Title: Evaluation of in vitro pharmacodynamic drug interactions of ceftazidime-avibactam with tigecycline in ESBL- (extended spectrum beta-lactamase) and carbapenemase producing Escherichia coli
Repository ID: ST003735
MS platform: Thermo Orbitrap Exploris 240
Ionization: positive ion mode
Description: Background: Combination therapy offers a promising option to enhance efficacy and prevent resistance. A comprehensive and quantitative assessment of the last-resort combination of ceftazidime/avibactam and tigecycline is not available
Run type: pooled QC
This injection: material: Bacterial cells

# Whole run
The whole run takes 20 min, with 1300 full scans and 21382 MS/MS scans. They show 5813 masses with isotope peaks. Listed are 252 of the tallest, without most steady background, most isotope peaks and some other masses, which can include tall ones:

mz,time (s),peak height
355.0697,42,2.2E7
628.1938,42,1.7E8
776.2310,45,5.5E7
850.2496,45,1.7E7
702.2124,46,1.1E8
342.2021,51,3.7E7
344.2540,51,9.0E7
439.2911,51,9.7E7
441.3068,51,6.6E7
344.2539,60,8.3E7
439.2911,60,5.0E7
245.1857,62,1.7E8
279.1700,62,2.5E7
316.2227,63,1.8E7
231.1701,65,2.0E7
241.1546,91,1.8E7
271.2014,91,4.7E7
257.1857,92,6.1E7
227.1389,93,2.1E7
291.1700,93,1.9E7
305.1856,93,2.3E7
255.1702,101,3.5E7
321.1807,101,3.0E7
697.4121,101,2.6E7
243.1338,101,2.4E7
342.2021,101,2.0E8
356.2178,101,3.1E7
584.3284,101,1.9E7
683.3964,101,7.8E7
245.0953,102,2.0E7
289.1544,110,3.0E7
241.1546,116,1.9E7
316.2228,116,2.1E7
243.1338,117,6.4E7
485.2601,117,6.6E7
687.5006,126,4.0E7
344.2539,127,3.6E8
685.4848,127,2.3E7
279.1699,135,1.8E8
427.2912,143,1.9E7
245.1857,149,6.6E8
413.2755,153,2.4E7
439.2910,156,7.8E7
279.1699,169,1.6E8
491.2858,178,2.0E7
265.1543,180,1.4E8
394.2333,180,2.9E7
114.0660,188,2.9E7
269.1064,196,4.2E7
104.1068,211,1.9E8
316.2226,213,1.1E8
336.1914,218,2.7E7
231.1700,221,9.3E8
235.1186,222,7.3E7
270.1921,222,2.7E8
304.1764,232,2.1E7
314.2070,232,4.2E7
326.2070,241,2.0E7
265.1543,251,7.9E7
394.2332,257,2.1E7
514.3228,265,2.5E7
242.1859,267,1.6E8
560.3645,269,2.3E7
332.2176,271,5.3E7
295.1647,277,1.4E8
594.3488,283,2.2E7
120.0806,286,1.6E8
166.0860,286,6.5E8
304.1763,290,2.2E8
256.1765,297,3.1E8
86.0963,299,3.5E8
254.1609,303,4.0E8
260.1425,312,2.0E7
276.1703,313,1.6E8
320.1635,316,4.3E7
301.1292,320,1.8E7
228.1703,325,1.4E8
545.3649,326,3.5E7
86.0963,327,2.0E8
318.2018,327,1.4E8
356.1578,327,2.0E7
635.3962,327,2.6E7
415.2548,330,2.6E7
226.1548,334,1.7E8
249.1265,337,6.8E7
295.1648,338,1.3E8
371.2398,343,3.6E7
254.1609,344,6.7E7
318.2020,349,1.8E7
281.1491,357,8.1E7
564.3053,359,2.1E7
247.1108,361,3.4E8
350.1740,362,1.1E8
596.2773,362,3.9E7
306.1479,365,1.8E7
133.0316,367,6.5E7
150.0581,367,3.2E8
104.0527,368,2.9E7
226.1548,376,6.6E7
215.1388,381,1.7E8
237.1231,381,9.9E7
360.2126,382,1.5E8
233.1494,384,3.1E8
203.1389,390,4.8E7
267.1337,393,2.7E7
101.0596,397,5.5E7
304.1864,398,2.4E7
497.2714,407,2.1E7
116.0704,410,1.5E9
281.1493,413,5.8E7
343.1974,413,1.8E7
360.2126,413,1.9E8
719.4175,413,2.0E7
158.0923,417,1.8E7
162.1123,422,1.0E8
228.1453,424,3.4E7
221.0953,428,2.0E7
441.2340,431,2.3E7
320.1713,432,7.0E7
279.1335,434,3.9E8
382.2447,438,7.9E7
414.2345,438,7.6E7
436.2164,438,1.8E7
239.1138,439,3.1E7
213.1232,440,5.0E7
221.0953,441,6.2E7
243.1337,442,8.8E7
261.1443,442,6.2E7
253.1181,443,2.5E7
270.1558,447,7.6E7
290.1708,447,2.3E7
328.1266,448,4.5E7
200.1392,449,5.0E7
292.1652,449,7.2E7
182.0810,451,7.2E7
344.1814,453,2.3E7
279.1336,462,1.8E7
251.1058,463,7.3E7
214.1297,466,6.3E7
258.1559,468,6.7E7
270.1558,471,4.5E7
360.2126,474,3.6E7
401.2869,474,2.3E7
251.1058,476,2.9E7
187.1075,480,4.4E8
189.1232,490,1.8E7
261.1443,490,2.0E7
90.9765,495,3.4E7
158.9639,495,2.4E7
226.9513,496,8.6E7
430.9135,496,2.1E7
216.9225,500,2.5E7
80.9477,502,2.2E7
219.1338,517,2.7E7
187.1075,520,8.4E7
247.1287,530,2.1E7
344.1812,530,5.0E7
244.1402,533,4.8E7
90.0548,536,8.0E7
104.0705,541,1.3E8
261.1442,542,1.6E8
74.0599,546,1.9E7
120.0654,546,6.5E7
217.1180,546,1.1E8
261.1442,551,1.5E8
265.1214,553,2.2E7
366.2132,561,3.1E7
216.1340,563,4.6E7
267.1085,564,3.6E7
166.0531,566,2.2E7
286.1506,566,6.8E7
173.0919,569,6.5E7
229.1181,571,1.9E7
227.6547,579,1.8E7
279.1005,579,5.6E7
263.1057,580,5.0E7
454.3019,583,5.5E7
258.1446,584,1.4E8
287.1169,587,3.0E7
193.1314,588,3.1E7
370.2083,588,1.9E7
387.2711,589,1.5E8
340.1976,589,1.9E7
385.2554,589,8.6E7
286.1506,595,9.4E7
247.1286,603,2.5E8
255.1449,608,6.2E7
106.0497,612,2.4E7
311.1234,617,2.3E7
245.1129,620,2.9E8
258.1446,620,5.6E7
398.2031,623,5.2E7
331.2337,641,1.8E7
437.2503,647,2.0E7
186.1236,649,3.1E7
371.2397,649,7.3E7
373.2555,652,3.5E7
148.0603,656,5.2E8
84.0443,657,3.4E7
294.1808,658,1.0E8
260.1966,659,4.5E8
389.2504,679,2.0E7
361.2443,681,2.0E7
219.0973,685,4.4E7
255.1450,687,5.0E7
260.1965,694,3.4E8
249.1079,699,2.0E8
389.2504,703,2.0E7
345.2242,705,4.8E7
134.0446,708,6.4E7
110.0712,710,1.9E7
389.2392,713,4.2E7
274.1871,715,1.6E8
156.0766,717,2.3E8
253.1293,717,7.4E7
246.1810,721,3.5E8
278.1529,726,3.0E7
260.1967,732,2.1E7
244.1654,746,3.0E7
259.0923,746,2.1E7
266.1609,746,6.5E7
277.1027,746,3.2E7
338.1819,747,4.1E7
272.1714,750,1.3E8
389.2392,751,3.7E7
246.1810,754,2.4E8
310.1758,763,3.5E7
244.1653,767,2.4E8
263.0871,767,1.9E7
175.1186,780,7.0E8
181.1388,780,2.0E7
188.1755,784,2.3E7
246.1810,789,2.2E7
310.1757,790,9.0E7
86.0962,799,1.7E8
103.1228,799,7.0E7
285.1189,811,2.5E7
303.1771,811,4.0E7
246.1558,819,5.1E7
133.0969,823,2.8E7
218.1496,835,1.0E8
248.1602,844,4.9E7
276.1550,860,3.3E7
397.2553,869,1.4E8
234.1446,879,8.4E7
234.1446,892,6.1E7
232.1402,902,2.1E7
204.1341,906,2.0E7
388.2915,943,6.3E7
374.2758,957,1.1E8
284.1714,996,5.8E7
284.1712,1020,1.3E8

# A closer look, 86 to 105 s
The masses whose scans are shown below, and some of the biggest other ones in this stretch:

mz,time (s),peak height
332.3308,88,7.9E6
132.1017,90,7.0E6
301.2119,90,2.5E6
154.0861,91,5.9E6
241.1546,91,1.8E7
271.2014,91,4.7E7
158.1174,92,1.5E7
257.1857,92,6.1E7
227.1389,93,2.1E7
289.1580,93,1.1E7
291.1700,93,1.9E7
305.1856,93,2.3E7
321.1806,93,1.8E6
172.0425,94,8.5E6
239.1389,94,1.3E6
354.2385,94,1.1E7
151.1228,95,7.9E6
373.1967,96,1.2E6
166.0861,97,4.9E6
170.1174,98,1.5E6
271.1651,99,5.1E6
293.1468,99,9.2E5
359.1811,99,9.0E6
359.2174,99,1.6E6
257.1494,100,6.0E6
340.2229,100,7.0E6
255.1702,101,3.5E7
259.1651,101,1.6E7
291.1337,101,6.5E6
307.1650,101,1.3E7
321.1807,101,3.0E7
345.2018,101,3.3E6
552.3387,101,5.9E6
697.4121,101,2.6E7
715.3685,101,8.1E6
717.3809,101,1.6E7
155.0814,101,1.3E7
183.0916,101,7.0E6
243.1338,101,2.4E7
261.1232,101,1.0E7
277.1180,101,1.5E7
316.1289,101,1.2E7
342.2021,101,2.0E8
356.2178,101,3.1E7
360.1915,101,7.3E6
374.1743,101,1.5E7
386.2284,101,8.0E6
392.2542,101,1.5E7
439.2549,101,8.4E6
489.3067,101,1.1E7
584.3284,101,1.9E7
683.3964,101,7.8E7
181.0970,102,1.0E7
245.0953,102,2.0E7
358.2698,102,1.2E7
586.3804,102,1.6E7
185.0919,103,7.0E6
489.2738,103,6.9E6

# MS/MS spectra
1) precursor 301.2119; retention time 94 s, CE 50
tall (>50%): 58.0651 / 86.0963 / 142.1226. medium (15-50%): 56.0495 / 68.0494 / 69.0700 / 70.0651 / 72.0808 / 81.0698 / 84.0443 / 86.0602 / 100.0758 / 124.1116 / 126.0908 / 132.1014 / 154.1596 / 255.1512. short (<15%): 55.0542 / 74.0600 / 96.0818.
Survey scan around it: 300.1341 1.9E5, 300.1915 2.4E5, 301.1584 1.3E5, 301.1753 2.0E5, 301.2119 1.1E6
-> Ion C15H29N2O4+, likely [M+H]+ of C15H28N2O4; structure open. Likely class: Carboxylic acids and derivatives.
Fragment ions:
55.0542 C4H7+
56.0495 C3H6N+
58.0651 C3H8N+
68.0494 C4H6N+
69.0700 C5H9+
70.0651 C4H8N+
72.0808 C4H10N+
74.0600 C3H8NO+
81.0698 C6H9+
84.0443 C4H6NO+
86.0602 C4H8NO+
86.0963 C5H12N+
100.0758 C5H10NO+
124.1116 C8H14N+ loss of C7H15NO4
126.0908 C7H12NO+ loss of C8H17NO3
132.1014 C6H14NO2+ loss of C9H15NO2
142.1226 C8H16NO+ loss of C7H13NO3
154.1596 C10H20N+ loss of C5H9NO4

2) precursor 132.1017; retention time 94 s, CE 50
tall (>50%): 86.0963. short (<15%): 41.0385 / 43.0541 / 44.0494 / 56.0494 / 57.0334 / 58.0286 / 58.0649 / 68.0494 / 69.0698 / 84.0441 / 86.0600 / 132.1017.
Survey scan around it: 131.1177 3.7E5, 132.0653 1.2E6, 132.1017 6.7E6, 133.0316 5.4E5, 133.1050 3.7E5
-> Level 3: C6H13NO2 | [M+H]+ | Leucine or isomer | CC(C)CC(N)C(=O)O The isomer Norleucine (CCCCC(N)C(=O)O) fits about as well. Belongs to Organic acids and derivatives > Carboxylic acids and derivatives.
Fragment ions:
41.0385 C3H5+ loss of C3H9NO2
43.0541 C3H7+ loss of C3H7NO2
44.0494 C2H6N+ loss of C4H8O2
69.0698 C5H9+ loss of CH5NO2
86.0963 C5H12N+ loss of CH2O2
132.1017 C6H14NO2+ precursor

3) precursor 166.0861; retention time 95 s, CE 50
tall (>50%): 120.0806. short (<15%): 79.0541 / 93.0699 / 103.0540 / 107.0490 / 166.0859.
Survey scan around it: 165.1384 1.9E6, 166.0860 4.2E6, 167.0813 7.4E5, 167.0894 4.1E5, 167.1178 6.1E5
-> Phenylalanine, C9H11NO2, [M+H]+, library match (level 2). SMILES NC(Cc1ccccc1)C(=O)O. Belongs to Organic acids and derivatives > Carboxylic acids and derivatives.
Fragment ions:
79.0541 C6H7+ loss of C3H5NO2
93.0699 C7H9+ loss of C2H3NO2
103.0540 C8H7+ loss of CH5NO2
107.0490 C7H7O+ loss of C2H5NO
120.0806 C8H10N+ loss of CH2O2
166.0859 C9H12NO2+ precursor

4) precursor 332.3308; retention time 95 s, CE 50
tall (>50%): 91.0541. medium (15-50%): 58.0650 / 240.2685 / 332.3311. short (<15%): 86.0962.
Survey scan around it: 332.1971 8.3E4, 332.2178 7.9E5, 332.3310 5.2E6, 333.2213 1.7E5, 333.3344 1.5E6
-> Composition C23H42N+; not identified further. Likely class: Benzene and substituted derivatives.
Fragment ions:
58.0650 C3H8N+
91.0541 C7H7+
240.2685 C16H34N+ loss of C7H8
332.3311 C23H42N+ precursor

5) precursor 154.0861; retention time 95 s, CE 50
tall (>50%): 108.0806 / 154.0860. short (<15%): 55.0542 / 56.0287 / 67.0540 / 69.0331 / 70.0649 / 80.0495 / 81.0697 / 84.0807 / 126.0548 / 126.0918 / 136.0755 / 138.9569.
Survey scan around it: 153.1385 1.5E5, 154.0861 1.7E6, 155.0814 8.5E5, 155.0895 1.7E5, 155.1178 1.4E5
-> Composition C8H12NO2+; not identified further.
Fragment ions:
55.0542 C4H7+ loss of C4H5NO2
70.0649 C4H8N+ loss of C4H4O2
80.0495 C5H6N+ loss of C3H6O2
81.0697 C6H9+ loss of C2H3NO2
84.0807 C5H10N+ loss of C3H2O2
108.0806 C7H10N+ loss of CH2O2
126.0548 C6H8NO2+ loss of C2H4
126.0918 C7H12NO+ loss of CO
136.0755 C8H10NO+ loss of H2O
154.0860 C8H12NO2+ precursor

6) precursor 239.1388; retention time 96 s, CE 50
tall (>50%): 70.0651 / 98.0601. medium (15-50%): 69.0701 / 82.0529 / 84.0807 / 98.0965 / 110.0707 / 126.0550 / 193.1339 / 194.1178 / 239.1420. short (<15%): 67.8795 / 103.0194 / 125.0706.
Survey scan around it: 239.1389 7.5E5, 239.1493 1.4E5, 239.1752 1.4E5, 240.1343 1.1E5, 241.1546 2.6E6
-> Composition C12H19N2O3+; not identified further.
Fragment ions:
69.0701 C5H9+ loss of C7H10N2O3
70.0651 C4H8N+ loss of C8H11NO3
84.0807 C5H10N+ loss of C7H9NO3
98.0601 C5H8NO+ loss of C7H11NO2
98.0965 C6H12N+ loss of C6H7NO3
125.0706 C6H9N2O+ loss of C6H10O2
126.0550 C6H8NO2+ loss of C6H11NO
193.1339 C11H17N2O+ loss of CH2O2
194.1178 C11H16NO2+ loss of CH3NO

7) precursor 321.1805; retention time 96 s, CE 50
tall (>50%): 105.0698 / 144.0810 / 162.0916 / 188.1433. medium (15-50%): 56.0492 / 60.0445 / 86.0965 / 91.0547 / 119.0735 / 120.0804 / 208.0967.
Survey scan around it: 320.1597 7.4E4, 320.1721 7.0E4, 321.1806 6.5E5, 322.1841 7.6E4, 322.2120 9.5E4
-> Tentative composition C17H25N2O4+. Likely class: Carboxylic acids and derivatives.
Fragment ions:
56.0492 C3H6N+
60.0445 C2H6NO+
86.0965 C5H12N+
91.0547 C7H7+
105.0698 C8H9+
119.0735 C8H9N+•
120.0804 C8H10N+
144.0810 C10H10N+ loss of C7H15NO4
162.0916 C10H12NO+ loss of C7H13NO3
188.1433 C13H18N+ loss of C4H7NO4
208.0967 C11H14NO3+ loss of C6H11NO

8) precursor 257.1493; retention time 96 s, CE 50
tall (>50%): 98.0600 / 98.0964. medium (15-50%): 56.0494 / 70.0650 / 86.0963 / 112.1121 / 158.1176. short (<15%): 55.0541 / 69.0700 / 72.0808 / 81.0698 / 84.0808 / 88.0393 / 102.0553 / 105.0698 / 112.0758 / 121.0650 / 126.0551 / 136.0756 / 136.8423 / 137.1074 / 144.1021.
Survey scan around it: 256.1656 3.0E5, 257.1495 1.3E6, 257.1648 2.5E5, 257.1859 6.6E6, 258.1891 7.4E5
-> Composition C12H21N2O4+; not identified further.
Fragment ions:
55.0541 C4H7+
56.0494 C3H6N+
69.0700 C5H9+ loss of C7H12N2O4
70.0650 C4H8N+ loss of C8H13NO4
72.0808 C4H10N+ loss of C8H11NO4
81.0698 C6H9+ loss of C6H12N2O4
84.0808 C5H10N+ loss of C7H11NO4
86.0963 C5H12N+ loss of C7H9NO4
88.0393 C3H6NO2+ loss of C9H15NO2
98.0600 C5H8NO+ loss of C7H13NO3
98.0964 C6H12N+ loss of C6H9NO4
102.0553 C4H8NO2+ loss of C8H13NO2
105.0698 C8H9+ loss of C4H12N2O4
112.0758 C6H10NO+ loss of C6H11NO3
112.1121 C7H14N+ loss of C5H7NO4
121.0650 C8H9O+ loss of C4H12N2O3
126.0551 C6H8NO2+ loss of C6H13NO2
144.1021 C7H14NO2+ loss of C5H7NO2
158.1176 C8H16NO2+ loss of C4H5NO2

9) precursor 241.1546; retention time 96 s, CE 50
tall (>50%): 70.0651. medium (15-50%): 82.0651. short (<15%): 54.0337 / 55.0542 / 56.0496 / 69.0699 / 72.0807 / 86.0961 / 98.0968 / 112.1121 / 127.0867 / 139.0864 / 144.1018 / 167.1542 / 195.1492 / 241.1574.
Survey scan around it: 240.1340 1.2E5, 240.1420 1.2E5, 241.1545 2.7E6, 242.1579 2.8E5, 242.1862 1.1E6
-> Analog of Pro-ile (CCC(C)C(NC(=O)C1CCCN1)C(=O)O); mass difference +12.0000, +C. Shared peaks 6, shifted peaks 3. Formula C12H20N2O3, [M+H]+. Treat the relationship as a lead only.
Fragment ions:
55.0542 C4H7+ loss of C8H14N2O3
69.0699 C5H9+ loss of C7H12N2O3
70.0651 C4H8N+ loss of C8H13NO3
72.0807 C4H10N+ loss of C8H11NO3
82.0651 C5H8N+ loss of C7H13NO3
86.0961 C5H12N+ loss of C7H9NO3
98.0968 C6H12N+ loss of C6H9NO3
144.1018 C7H14NO2+ loss of C5H7NO
195.1492 C11H19N2O+ loss of CH2O2

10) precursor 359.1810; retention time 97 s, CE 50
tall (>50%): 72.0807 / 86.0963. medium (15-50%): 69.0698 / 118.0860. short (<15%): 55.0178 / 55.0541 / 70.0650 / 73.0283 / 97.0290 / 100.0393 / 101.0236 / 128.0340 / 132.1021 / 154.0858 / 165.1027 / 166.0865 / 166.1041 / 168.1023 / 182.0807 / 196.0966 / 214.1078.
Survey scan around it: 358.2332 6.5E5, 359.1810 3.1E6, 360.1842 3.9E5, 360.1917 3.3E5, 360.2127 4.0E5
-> Ion C16H27N2O7+, likely [M+H]+ of C16H26N2O7; structure open. Likely class: Carboxylic acids and derivatives.
Candidates for C16H26N2O7 [M+H]+, with the chance of each:
CCC(C)C(NC(=O)C(=O)CCC(=O)O)C(=O)NC(C(=O)O)C(C)C (in silico) (22%)
other (78%)
Fragment ions:
55.0541 C4H7+
69.0698 C5H9+
70.0650 C4H8N+
72.0807 C4H10N+
73.0283 C3H5O2+
86.0963 C5H12N+
100.0393 C4H6NO2+
101.0236 C4H5O3+
118.0860 C5H12NO2+
128.0340 C5H6NO3+
132.1021 C6H14NO2+
154.0858 C8H12NO2+
168.1023 C9H14NO2+ loss of C7H13NO5
196.0966 C10H14NO3+ loss of C6H13NO4
214.1078 C10H16NO4+ loss of C6H11NO3

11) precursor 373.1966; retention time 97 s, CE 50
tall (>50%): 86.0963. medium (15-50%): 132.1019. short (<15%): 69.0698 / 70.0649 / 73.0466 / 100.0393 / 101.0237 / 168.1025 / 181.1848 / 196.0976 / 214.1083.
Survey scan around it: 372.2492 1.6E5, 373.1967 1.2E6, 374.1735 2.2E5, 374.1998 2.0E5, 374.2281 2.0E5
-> Ion C17H29N2O7+, likely [M+H]+ of C17H28N2O7; structure open. Likely class: Carboxylic acids and derivatives.
Candidates for C17H28N2O7 [M+H]+, with the chance of each:
CCC(C)C(NC(=O)C(NC(=O)C(=O)CCC(=O)O)C(C)CC)C(=O)O (in silico) (10%)
other (90%)
Fragment ions:
69.0698 C5H9+
70.0649 C4H8N+
86.0963 C5H12N+
100.0393 C4H6NO2+
101.0237 C4H5O3+
132.1019 C6H14NO2+
168.1025 C9H14NO2+
196.0976 C10H14NO3+ loss of C7H15NO4

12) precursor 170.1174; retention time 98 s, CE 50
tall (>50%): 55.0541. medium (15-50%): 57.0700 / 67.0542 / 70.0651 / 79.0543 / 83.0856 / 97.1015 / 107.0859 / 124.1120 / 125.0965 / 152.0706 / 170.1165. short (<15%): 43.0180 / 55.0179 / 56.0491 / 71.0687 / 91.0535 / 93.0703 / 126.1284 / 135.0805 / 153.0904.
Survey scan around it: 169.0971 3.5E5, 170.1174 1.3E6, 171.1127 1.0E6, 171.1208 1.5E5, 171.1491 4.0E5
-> Composition C9H16NO2+; not identified further.
Fragment ions:
43.0180 C2H3O+ loss of C7H13NO
55.0179 C3H3O+ loss of C6H13NO
55.0541 C4H7+ loss of C5H9NO2
56.0491 C3H6N+ loss of C6H10O2
57.0700 C4H9+ loss of C5H7NO2
67.0542 C5H7+ loss of C4H9NO2
70.0651 C4H8N+ loss of C5H8O2
79.0543 C6H7+ loss of C3H9NO2
83.0856 C6H11+ loss of C3H5NO2
91.0535 C7H7+
93.0703 C7H9+ loss of C2H7NO2
97.1015 C7H13+ loss of C2H3NO2
107.0859 C8H11+ loss of CH5NO2
124.1120 C8H14N+ loss of CH2O2
125.0965 C8H13O+ loss of CH3NO
126.1284 C8H16N+ loss of CO2
135.0805 C9H11O+ loss of H2O + NH3
153.0904 C9H13O2+ loss of NH3
170.1165 C9H16NO2+ precursor

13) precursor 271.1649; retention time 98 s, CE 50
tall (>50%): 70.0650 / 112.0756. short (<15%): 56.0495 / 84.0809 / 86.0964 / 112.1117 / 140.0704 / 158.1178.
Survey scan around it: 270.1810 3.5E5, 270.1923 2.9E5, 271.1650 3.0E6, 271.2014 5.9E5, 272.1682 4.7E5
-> Ion C13H23N2O4+, likely [M+H]+ of C13H22N2O4; structure open. Likely class: Carboxylic acids and derivatives.
Fragment ions:
70.0650 C4H8N+
84.0809 C5H10N+ loss of C8H13NO4
112.0756 C6H10NO+ loss of C7H13NO3
112.1117 C7H14N+ loss of C6H9NO4
140.0704 C7H10NO2+ loss of C6H13NO2

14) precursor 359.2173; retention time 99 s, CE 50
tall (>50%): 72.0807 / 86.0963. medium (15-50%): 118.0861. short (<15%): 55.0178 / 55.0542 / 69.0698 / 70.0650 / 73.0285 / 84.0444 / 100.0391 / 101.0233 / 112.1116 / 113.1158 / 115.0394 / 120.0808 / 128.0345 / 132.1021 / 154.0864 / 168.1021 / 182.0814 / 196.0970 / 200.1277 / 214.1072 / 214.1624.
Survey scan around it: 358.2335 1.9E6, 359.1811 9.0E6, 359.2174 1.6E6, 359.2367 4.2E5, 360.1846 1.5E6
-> Ion C17H31N2O6+, likely [M+H]+ of C17H30N2O6; structure open. Likely class: Carboxylic acids and derivatives.
Fragment ions:
55.0542 C4H7+
69.0698 C5H9+
72.0807 C4H10N+
73.0285 C3H5O2+
86.0963 C5H12N+
100.0391 C4H6NO2+
101.0233 C4H5O3+
118.0861 C5H12NO2+
128.0345 C5H6NO3+
132.1021 C6H14NO2+
154.0864 C8H12NO2+
168.1021 C9H14NO2+ loss of C8H17NO4
182.0814 C9H12NO3+ loss of C8H19NO3
196.0970 C10H14NO3+ loss of C7H17NO3
214.1072 C10H16NO4+ loss of C7H15NO2

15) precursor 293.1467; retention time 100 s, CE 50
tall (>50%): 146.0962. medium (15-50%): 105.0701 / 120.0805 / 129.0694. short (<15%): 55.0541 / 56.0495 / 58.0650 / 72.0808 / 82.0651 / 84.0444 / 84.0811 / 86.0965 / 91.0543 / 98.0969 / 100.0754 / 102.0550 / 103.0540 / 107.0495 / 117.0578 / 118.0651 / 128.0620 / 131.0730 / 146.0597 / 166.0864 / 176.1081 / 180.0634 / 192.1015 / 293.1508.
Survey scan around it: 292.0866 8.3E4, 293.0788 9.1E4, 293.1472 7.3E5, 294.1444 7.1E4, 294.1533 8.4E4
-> Elutes with scan 13, and the two masses fit one molecule, C13H22N2O4, as [M+H]+ there and [M+Na]+ here. That would make the ion C13H22N2NaO4+.
Fragment ions:
55.0541 C4H7+
56.0495 C3H6N+
58.0650 C3H8N+
72.0808 C4H10N+
82.0651 C5H8N+
84.0444 C4H6NO+
84.0811 C5H10N+
86.0965 C5H12N+
91.0543 C7H7+
98.0969 C6H12N+ loss of C7H10NNaO4
100.0754 C5H10NO+ loss of C8H12NNaO3
102.0550 C4H8NO2+ loss of C9H14NNaO2
103.0540 C8H7+
105.0701 C8H9+ loss of C5H13N2NaO4
107.0495 C7H7O+ loss of C6H15N2NaO3
118.0651 C8H8N+
120.0805 C8H10N+ loss of C5H12NNaO4
129.0694 C10H9+
146.0597 C9H8NO+
146.0962 C10H12N+
166.0864 C9H12NO2+ loss of C4H10NNaO2
180.0634 C7H11NNaO3+ loss of C6H11NO
192.1015 C11H14NO2+

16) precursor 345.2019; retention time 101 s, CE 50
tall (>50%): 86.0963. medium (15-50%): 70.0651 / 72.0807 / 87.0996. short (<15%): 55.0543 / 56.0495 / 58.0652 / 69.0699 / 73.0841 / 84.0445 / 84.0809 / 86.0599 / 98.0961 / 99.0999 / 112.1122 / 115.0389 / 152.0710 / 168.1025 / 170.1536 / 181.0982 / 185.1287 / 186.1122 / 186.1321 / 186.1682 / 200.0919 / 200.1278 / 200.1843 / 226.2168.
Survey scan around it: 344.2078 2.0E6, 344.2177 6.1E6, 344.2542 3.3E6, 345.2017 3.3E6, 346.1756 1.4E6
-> Ion C16H29N2O6+, likely [M+H]+ of C16H28N2O6; structure open. Likely class: Carboxylic acids and derivatives.
Fragment ions:
55.0543 C4H7+
56.0495 C3H6N+
58.0652 C3H8N+
69.0699 C5H9+
70.0651 C4H8N+
72.0807 C4H10N+
84.0445 C4H6NO+
86.0599 C4H8NO+
86.0963 C5H12N+
98.0961 C6H12N+
170.1536 C10H20NO+ loss of C6H9NO5
185.1287 C9H17N2O2+ loss of C7H12O4
186.1122 C9H16NO3+ loss of C7H13NO3
200.0919 C9H14NO4+ loss of C7H15NO2
226.2168 C14H28NO+ loss of C2HNO5

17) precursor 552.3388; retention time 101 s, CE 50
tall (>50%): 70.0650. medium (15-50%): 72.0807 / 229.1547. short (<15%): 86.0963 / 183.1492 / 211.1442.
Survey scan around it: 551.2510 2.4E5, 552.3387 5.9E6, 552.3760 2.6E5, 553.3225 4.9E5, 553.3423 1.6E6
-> Composition C27H46N5O7+; not identified further.
Fragment ions:
70.0650 C4H8N+
72.0807 C4H10N+
86.0963 C5H12N+
183.1492 C10H19N2O+
211.1442 C11H19N2O2+
229.1547 C11H21N2O3+

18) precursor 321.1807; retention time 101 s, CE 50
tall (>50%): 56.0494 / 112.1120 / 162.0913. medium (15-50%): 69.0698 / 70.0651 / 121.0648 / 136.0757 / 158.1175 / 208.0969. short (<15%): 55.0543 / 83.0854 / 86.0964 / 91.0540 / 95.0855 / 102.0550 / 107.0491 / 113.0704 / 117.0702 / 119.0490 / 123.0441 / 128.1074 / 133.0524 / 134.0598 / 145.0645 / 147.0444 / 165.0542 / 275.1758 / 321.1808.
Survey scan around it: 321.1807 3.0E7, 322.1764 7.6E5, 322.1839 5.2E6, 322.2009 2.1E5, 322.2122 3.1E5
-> Ion C17H25N2O4+, likely [M+H]+ of C17H24N2O4; structure open. Likely class: Carboxylic acids and derivatives.
Fragment ions:
55.0543 C4H7+
56.0494 C3H6N+
69.0698 C5H9+
70.0651 C4H8N+
86.0964 C5H12N+
91.0540 C7H7+
102.0550 C4H8NO2+
107.0491 C7H7O+
112.1120 C7H14N+
113.0704 C5H9N2O+
117.0702 C9H9+
119.0490 C8H7O+
121.0648 C8H9O+
123.0441 C7H7O2+ loss of C10H18N2O2
128.1074 C7H14NO+ loss of C10H11NO3
134.0598 C8H8NO+ loss of C9H17NO3
136.0757 C8H10NO+ loss of C9H15NO3
145.0645 C10H9O+ loss of C7H16N2O3
147.0444 C9H7O2+ loss of C8H18N2O2
158.1175 C8H16NO2+ loss of C9H9NO2
162.0913 C10H12NO+ loss of C7H13NO3
165.0542 C9H9O3+ loss of C8H16N2O
208.0969 C11H14NO3+ loss of C6H11NO
321.1808 C17H25N2O4+ precursor

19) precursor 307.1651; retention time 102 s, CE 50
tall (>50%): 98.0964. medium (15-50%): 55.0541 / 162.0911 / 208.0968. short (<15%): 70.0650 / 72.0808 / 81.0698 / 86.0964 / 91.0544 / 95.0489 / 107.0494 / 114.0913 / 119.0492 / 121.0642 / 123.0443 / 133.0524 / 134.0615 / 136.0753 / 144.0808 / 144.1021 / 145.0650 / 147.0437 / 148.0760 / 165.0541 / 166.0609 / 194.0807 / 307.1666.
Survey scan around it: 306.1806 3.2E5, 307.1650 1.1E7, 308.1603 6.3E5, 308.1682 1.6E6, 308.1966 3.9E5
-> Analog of Val-Tyr (CC(C)C(N)C(=O)NC(Cc1ccc(O)cc1)C(=O)O); mass difference +26.0157, +C2H2. (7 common, 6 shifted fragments) Likely C16H22N2O4, observed as [M+H]+. The formula is firmer than the structure.
Fragment ions:
55.0541 C4H7+
72.0808 C4H10N+
81.0698 C6H9+
91.0544 C7H7+
95.0489 C6H7O+
98.0964 C6H12N+
107.0494 C7H7O+
119.0492 C8H7O+ loss of C8H16N2O3
121.0642 C8H9O+ loss of C8H14N2O3
123.0443 C7H7O2+ loss of C9H16N2O2
136.0753 C8H10NO+ loss of C8H13NO3
144.0808 C10H10N+ loss of C6H13NO4
145.0650 C10H9O+ loss of C6H14N2O3
147.0437 C9H7O2+ loss of C7H16N2O2
162.0911 C10H12NO+ loss of C6H11NO3
165.0541 C9H9O3+ loss of C7H14N2O
208.0968 C11H14NO3+ loss of C5H9NO
307.1666 C16H23N2O4+ precursor

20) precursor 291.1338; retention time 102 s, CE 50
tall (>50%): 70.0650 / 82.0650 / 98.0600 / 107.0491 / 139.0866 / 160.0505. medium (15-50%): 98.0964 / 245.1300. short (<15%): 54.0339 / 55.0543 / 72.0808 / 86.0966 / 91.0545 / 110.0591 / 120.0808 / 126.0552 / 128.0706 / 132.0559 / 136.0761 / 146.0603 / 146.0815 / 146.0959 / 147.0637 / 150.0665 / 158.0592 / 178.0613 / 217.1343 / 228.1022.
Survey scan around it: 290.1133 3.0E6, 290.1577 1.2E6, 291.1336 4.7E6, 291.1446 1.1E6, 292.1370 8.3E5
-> Ion C15H19N2O4+, likely [M+H]+ of C15H18N2O4; structure open.
Fragment ions:
54.0339 C3H4N+
55.0543 C4H7+
70.0650 C4H8N+
72.0808 C4H10N+
82.0650 C5H8N+
86.0966 C5H12N+
91.0545 C7H7+
98.0600 C5H8NO+ loss of C10H11NO3
98.0964 C6H12N+ loss of C9H7NO4
107.0491 C7H7O+ loss of C8H12N2O3
120.0808 C8H10N+ loss of C7H9NO4
126.0552 C6H8NO2+ loss of C9H11NO2
128.0706 C6H10NO2+ loss of C9H9NO2
132.0559 C9H8O+•
136.0761 C8H10NO+ loss of C7H9NO3
139.0866 C7H11N2O+ loss of C8H8O3
146.0603 C9H8NO+ loss of C6H11NO3
146.0815 C6H12NO3+ loss of C9H7NO
146.0959 C10H12N+ loss of C5H7NO4
150.0665 C9H10O2+•
158.0592 C10H8NO+ loss of C5H11NO3
217.1343 C13H17N2O+ loss of C2H2O3
228.1022 C14H14NO2+ loss of CH5NO2

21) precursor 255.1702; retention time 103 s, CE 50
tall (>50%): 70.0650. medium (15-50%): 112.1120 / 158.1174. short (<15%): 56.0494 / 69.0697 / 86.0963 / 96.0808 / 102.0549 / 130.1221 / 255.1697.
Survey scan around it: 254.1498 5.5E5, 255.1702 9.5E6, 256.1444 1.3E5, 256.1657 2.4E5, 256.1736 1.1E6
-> Ion C13H23N2O3+, likely [M+H]+ of C13H22N2O3; structure open. Likely class: Carboxylic acids and derivatives.
Fragment ions:
56.0494 C3H6N+ loss of C10H17NO3
70.0650 C4H8N+ loss of C9H15NO3
86.0963 C5H12N+ loss of C8H11NO3
102.0549 C4H8NO2+ loss of C9H15NO
112.1120 C7H14N+ loss of C6H9NO3
158.1174 C8H16NO2+ loss of C5H7NO
255.1697 C13H23N2O3+ precursor

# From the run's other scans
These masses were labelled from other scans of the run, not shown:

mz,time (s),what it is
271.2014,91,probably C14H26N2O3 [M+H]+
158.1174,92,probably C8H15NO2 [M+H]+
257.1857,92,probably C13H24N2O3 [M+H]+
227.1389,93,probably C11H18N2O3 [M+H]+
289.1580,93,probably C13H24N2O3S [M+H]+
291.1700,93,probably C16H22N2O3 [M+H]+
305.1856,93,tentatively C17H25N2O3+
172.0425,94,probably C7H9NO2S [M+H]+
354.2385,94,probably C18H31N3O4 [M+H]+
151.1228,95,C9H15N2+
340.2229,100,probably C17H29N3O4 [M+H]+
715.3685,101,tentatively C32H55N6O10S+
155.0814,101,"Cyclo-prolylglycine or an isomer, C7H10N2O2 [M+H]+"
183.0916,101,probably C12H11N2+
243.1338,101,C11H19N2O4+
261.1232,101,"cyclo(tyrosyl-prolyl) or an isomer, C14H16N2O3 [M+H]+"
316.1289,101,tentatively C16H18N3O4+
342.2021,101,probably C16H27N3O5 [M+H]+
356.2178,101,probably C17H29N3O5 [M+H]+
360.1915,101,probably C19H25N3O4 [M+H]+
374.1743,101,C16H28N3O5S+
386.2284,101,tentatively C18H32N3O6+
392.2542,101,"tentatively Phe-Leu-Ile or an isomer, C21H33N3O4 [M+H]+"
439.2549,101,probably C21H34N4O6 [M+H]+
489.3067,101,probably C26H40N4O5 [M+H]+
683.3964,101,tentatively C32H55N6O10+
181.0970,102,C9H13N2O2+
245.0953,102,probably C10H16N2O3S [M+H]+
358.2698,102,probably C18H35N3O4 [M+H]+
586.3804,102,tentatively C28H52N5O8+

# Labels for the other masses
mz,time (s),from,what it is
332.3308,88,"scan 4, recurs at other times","C23H42N+ (perhaps background, or a peak's tail)"
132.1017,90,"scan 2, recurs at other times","tentatively Leucine or an isomer, C6H13NO2 [M+H]+ (perhaps background, or a peak's tail)"
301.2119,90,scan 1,probably C15H28N2O4 [M+H]+
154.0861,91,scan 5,C8H12NO2+
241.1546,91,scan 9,probably C12H20N2O3 [M+H]+
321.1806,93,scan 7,tentatively C17H25N2O4+
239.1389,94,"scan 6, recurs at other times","C12H19N2O3+ (perhaps background, or a peak's tail)"
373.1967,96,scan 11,probably C17H28N2O7 [M+H]+
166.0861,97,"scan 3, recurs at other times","putatively Phenylalanine, C9H11NO2 [M+H]+ (perhaps background, or a peak's tail)"
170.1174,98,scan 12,C9H16NO2+
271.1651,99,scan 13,probably C13H22N2O4 [M+H]+
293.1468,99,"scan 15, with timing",probably [M+Na]+ of the molecule that gives 271.1651 (C13H22N2O4)
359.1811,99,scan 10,probably C16H26N2O7 [M+H]+
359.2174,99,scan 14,probably C17H30N2O6 [M+H]+
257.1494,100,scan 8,C12H21N2O4+
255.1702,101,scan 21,probably C13H22N2O3 [M+H]+
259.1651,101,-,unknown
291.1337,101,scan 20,probably C15H18N2O4 [M+H]+
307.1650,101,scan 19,probably C16H22N2O4 [M+H]+
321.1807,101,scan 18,probably C17H24N2O4 [M+H]+
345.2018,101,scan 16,probably C16H28N2O6 [M+H]+
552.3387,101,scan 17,C27H46N5O7+
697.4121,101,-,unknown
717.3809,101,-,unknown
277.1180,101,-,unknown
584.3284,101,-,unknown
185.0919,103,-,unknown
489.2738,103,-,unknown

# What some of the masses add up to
- At 99 s, 2 masses probably come from one molecule, C13H22N2O4: 271.1651 [M+H]+ and 293.1468 [M+Na]+.